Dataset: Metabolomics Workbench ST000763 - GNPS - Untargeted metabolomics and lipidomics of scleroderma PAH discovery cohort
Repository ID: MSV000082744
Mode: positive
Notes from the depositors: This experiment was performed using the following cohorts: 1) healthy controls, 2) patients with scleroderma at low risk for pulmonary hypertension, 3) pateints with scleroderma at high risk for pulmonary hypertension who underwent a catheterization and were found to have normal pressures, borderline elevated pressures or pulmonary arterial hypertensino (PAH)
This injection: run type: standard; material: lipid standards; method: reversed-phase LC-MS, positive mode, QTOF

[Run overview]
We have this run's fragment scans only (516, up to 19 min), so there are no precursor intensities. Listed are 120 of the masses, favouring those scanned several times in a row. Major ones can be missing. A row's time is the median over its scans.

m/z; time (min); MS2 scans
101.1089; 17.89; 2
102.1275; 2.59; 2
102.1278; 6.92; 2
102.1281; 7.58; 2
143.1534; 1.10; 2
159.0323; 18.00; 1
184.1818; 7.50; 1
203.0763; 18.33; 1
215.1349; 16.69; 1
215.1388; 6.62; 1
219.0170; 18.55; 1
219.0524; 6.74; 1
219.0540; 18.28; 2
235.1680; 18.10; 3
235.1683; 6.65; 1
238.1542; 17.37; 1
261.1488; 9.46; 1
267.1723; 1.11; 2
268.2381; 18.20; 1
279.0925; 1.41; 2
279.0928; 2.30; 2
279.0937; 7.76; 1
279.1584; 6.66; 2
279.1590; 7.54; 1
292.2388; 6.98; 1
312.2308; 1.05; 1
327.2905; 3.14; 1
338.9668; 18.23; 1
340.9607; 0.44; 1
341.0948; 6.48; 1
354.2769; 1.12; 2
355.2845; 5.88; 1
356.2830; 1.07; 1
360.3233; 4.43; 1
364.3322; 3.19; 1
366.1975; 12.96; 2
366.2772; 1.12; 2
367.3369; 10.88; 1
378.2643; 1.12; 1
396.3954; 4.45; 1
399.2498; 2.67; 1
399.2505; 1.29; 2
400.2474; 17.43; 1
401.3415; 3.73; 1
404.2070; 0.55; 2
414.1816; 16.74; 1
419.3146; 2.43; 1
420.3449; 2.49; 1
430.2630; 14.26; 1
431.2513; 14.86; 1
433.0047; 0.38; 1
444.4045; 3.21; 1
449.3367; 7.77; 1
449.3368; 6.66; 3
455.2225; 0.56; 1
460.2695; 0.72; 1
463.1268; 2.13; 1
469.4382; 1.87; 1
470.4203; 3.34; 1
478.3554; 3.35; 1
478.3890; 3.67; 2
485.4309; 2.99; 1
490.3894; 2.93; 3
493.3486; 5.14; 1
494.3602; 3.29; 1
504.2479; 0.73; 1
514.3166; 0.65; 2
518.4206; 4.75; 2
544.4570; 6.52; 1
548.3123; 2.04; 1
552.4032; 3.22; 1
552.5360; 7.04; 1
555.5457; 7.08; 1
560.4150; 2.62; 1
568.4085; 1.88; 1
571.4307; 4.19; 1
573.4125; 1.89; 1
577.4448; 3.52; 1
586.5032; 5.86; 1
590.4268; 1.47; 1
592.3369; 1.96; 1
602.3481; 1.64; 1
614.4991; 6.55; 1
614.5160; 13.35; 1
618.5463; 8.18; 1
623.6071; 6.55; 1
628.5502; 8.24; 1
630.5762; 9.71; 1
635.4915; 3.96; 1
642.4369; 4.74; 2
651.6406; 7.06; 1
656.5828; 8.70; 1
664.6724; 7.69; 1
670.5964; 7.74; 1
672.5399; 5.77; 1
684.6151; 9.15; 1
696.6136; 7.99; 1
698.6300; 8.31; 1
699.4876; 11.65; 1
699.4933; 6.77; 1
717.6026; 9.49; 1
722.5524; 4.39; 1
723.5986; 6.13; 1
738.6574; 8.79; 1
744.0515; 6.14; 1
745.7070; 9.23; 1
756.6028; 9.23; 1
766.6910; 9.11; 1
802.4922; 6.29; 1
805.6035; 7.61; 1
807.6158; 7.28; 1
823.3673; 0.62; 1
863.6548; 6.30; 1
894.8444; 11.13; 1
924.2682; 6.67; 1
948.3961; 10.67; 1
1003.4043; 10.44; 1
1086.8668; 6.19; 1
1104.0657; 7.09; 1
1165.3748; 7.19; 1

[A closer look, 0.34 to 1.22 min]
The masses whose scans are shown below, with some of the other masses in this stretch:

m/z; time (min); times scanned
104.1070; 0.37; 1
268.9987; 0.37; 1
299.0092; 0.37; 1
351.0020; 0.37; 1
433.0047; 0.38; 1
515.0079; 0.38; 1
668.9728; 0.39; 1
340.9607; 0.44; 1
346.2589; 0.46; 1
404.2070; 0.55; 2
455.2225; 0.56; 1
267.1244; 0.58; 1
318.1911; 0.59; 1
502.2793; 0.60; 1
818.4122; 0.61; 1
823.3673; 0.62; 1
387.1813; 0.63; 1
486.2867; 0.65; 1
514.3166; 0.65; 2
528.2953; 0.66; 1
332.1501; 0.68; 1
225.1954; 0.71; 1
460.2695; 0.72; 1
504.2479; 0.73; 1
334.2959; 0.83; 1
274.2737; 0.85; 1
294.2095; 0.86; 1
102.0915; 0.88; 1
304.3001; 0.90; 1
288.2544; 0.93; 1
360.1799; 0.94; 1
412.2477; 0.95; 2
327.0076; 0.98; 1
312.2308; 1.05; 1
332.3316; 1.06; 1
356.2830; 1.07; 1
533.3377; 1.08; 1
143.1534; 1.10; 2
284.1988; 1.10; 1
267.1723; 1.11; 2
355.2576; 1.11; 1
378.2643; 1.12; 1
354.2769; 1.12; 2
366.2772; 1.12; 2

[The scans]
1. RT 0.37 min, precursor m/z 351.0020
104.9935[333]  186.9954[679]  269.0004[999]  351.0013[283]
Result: Likely salt cluster ion: C8H12O8Na5+.

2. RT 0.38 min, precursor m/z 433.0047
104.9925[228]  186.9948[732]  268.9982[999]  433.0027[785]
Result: Likely salt cluster ion: C10H15O10Na6+.

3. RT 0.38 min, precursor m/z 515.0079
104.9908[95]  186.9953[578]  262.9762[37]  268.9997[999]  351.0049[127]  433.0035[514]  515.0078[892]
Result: Likely salt cluster ion: C12H18O12Na7+.

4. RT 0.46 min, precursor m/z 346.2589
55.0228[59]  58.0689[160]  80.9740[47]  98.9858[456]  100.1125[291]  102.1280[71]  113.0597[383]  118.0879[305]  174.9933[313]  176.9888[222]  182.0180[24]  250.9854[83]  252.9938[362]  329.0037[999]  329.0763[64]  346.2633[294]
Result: Small ions: 102.1280 C6H16N+, 100.1125 C6H14N+. No confident formula. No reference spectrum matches.

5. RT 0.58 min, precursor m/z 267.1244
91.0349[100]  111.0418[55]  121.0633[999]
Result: Best ion formula, uncertain: C14H19O5+. This scan alone may not settle the call.

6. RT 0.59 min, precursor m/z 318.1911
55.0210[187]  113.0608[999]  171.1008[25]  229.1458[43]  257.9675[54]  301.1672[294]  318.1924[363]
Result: Tentative formulas, best first: C15H28NO6+ 0.87. If C15H28NO6+: fragment formulas: 301.1672 C15H25O6+, 113.0608 C6H9O2+. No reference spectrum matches.

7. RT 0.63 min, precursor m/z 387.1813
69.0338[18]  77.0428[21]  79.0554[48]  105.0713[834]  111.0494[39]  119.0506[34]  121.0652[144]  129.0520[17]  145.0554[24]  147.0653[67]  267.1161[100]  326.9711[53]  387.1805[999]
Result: [M+H]+ of C22H26O6; best candidate, uncertain: Cc1ccc(C2OC3COC(c4ccc(C)cc4)OC3C(C(O)CO)O2)cc1.
Peaks: 79.0554: C6H7+ | 105.0713: C8H9+ | 121.0652: C8H9O+ | 147.0653: C6H11O4+ | 267.1161: C21H15+ | 387.1805: C22H27O6+ (precursor)
Ranked candidates for C22H26O6 [M+H]+: Cc1ccc(C2OC3COC(c4ccc(C)cc4)OC3C(C(O)CO)O2)cc1, p=60% | Cc1ccc(COC2OC3COC(c4ccc(C)cc4)OC3C(O)C2O)cc1, p=5% | something else, p=35%

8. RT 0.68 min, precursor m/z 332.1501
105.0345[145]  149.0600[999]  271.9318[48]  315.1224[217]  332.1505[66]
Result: Likely Diethylene glycol dibenzoate, O=C(OCCOCCOC(=O)c1ccccc1)c1ccccc1 (C18H18O5, [M+NH4]+). Class: Benzene and substituted derivatives.
Peaks: 105.0345: C7H5O+ benzoyl | 149.0600: C9H9O2+ (*CCOC(=O)c1ccccc1) | 315.1224: C18H19O5+ (loss of NH3) | 332.1505: C18H22NO5+ (precursor)
Ranked candidates for C18H18O5 [M+NH4]+: Diethylene glycol dibenzoate, O=C(OCCOCCOC(=O)c1ccccc1)c1ccccc1, p=87% | something else, p=13%

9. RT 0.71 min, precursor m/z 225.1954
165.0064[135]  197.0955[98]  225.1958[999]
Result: Best ion formula, uncertain: C13H25N2O+. This scan alone may not settle the call.

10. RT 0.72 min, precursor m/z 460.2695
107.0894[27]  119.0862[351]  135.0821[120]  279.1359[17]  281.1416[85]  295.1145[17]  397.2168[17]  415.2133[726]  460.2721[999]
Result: Best ion formula, uncertain: C26H38NO6+.
Peaks: 119.0862: C9H11+ | 281.1416: C18H19NO2+• | 415.2133: C24H31O6+ (loss of C2H7N) | 460.2721: C26H38NO6+ (precursor)

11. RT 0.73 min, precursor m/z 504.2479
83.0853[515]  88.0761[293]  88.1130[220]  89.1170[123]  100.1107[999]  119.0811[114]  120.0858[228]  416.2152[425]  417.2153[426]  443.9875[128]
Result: Small ions: 119.0811 C4H11N2O2+, 88.1130 C5H14N+, 88.0761 C4H10NO+, 83.0853 C6H11+. No confident formula. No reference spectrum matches.

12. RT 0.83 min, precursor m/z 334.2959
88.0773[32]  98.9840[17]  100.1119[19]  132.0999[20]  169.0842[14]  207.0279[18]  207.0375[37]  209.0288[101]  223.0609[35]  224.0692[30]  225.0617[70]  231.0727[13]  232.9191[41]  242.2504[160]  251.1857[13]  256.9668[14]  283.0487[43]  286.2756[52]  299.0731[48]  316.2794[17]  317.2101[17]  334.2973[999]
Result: Best ion formula, uncertain: C18H40NO4+. This scan alone may not settle the call.

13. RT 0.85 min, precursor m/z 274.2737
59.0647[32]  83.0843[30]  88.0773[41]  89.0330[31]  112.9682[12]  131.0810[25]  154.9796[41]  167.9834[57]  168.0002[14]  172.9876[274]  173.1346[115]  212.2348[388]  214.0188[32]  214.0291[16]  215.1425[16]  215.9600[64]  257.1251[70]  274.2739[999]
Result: Best ion formula, uncertain: C16H36NO2+.

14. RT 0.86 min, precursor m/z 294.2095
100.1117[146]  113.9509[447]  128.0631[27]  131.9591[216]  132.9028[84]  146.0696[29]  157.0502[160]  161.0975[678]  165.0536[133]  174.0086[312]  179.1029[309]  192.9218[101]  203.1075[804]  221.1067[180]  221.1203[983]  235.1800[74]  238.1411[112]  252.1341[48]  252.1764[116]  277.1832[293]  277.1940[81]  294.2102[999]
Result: Precursor loses NH3 to 277.1832. Small ions: 100.1117 C6H14N+. No confident formula. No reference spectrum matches.

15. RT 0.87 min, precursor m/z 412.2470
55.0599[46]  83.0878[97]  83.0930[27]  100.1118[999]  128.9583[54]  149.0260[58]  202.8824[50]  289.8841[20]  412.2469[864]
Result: Small ions: 100.1118 C6H14N+. Tentative formulas, best first: C25H34NO4+ 0.33. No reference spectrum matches.

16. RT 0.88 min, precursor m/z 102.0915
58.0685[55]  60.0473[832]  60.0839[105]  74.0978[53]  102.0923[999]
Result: Best ion formula, uncertain: C5H12NO+.

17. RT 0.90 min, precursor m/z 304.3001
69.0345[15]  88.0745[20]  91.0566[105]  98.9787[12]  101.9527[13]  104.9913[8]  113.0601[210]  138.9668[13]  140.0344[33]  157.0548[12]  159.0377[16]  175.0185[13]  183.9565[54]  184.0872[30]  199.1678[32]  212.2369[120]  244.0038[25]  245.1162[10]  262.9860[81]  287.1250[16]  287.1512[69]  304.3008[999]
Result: The ion is C21H38N+. This scan alone may not settle the call.

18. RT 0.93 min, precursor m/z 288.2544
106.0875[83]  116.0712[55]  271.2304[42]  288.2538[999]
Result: Tentatively Lauryl diethanolamide, CCCCCCCCCCCC(=O)N(CCO)CCO or a related isomer (C16H33NO3, [M+H]+).
Peaks: 106.0875: C4H12NO2+ (loss of C12H22O) | 116.0712: C5H10NO2+ (loss of C11H24O) | 288.2538: C16H34NO3+ (precursor)
Ranked candidates for C16H33NO3 [M+H]+: Lauryl diethanolamide, CCCCCCCCCCCC(=O)N(CCO)CCO, p=48% | N-[2-(2-hydroxyethoxy)ethyl]dodecanamide, CCCCCCCCCCCC(=O)NCCOCCO, p=5% | something else, p=47%

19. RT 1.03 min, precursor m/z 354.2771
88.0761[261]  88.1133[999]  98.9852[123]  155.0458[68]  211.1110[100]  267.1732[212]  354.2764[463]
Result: Small ions: 88.1133 C5H14N+, 88.0761 C4H10NO+. Tentative formulas, best first: C24H36NO+ 0.35. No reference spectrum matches.

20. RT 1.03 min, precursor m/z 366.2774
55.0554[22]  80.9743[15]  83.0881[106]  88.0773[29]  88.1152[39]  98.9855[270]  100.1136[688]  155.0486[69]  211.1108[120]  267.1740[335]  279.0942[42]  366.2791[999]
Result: Best ion formula, uncertain: C18H41NO4P+.

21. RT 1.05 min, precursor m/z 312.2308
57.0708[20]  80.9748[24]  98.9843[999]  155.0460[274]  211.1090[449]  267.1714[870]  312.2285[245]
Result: Ion C14H35NO4P+, likely [M+NH4]+ of C14H31O4P; structure open. Class: Organic phosphoric acids and derivatives.
Peaks: 98.9843: H4O4P+ | 155.0460: C4H12O4P+ (loss of C10H23N) | 211.1090: C8H20O4P+ (loss of C6H15N) | 267.1714: C12H28O4P+ (loss of C2H7N) | 312.2285: C14H35NO4P+ (precursor)
Ranked candidates for C14H31O4P [M+NH4]+: dibutyl hexyl phosphate, CCCCCCOP(=O)(OCCCC)OCCCC, p=11% | butyl ethyl octyl phosphate, CCCCCCCCOP(=O)(OCC)OCCCC, p=4% | something else, p=85%

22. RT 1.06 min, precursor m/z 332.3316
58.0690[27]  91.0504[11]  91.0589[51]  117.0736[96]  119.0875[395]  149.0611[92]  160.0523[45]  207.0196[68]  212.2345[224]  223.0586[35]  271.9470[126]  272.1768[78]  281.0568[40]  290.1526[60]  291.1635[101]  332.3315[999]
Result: The ion is C23H42N+.

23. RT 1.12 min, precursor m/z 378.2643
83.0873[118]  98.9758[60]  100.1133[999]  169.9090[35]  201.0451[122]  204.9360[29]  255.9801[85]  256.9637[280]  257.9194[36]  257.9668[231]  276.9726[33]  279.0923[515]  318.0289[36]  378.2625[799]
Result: Best ion formula, uncertain: C22H36NO4+. This scan alone may not settle the call.

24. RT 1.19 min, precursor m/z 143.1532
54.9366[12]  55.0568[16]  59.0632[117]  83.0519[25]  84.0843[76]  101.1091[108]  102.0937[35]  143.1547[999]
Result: Best ion formula, uncertain: C8H19N2+. This scan alone may not settle the call.

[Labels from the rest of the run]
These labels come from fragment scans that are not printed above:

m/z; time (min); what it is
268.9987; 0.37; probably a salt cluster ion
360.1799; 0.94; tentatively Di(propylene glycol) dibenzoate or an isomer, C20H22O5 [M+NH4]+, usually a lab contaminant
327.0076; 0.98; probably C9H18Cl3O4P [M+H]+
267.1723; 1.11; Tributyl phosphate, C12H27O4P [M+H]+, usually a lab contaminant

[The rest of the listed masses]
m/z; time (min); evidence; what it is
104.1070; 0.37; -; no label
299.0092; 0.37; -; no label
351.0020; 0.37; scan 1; probably a salt cluster ion
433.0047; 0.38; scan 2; probably a salt cluster ion
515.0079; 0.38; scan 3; probably a salt cluster ion
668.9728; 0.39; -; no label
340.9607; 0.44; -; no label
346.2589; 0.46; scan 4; no label
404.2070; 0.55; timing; probably [M+NH4]+ of the molecule that gives 387.1813 (C22H26O6)
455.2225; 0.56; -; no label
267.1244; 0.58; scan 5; tentatively C14H19O5+
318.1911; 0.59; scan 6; no label
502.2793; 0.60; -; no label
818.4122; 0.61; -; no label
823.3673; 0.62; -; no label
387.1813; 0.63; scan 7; tentatively Cc1ccc(C2OC3COC(c4ccc(C)cc4)OC3C(C(O)CO)O2)cc1, C22H26O6 [M+H]+
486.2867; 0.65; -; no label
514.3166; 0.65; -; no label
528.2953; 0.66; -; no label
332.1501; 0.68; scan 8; likely Diethylene glycol dibenzoate, C18H18O5 [M+NH4]+, usually a lab contaminant
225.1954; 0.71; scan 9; tentatively C13H25N2O+
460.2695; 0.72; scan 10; tentatively C26H38NO6+
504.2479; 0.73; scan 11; no label
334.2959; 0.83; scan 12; tentatively C18H40NO4+
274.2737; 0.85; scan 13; tentatively C16H36NO2+
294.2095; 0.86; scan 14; no label
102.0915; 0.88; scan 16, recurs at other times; tentatively C5H12NO+ (perhaps background, or a peak's tail)
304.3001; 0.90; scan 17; probably C21H38N+
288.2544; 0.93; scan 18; tentatively Lauryl diethanolamide or an isomer, C16H33NO3 [M+H]+, usually a lab contaminant
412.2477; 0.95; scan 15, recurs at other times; no label (perhaps background, or a peak's tail)
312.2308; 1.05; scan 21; probably C14H31O4P [M+NH4]+
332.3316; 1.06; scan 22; probably C23H42N+
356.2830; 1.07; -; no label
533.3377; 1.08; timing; probably [2M+H]+ of the molecule that gives 267.1723 (Tributyl phosphate), usually a lab contaminant
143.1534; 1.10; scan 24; tentatively C8H19N2+
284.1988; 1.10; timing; probably [M+NH4]+ of the molecule that gives 267.1723 (Tributyl phosphate), usually a lab contaminant
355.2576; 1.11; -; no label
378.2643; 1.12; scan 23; tentatively C22H36NO4+
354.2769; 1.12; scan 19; no label
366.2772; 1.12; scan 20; tentatively C18H41NO4P+

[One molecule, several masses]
- At 0.63 min, 2 masses probably come from one molecule, tentatively Cc1ccc(C2OC3COC(c4ccc(C)cc4)OC3C(C(O)CO)O2)cc1 (C22H26O6): 387.1813 [M+H]+ and 404.2070 [M+NH4]+.
- At 1.11 min, 3 masses probably come from one molecule, Tributyl phosphate (C12H27O4P), usually a lab contaminant: 267.1723 [M+H]+, 284.1988 [M+NH4]+ and 533.3377 [2M+H]+.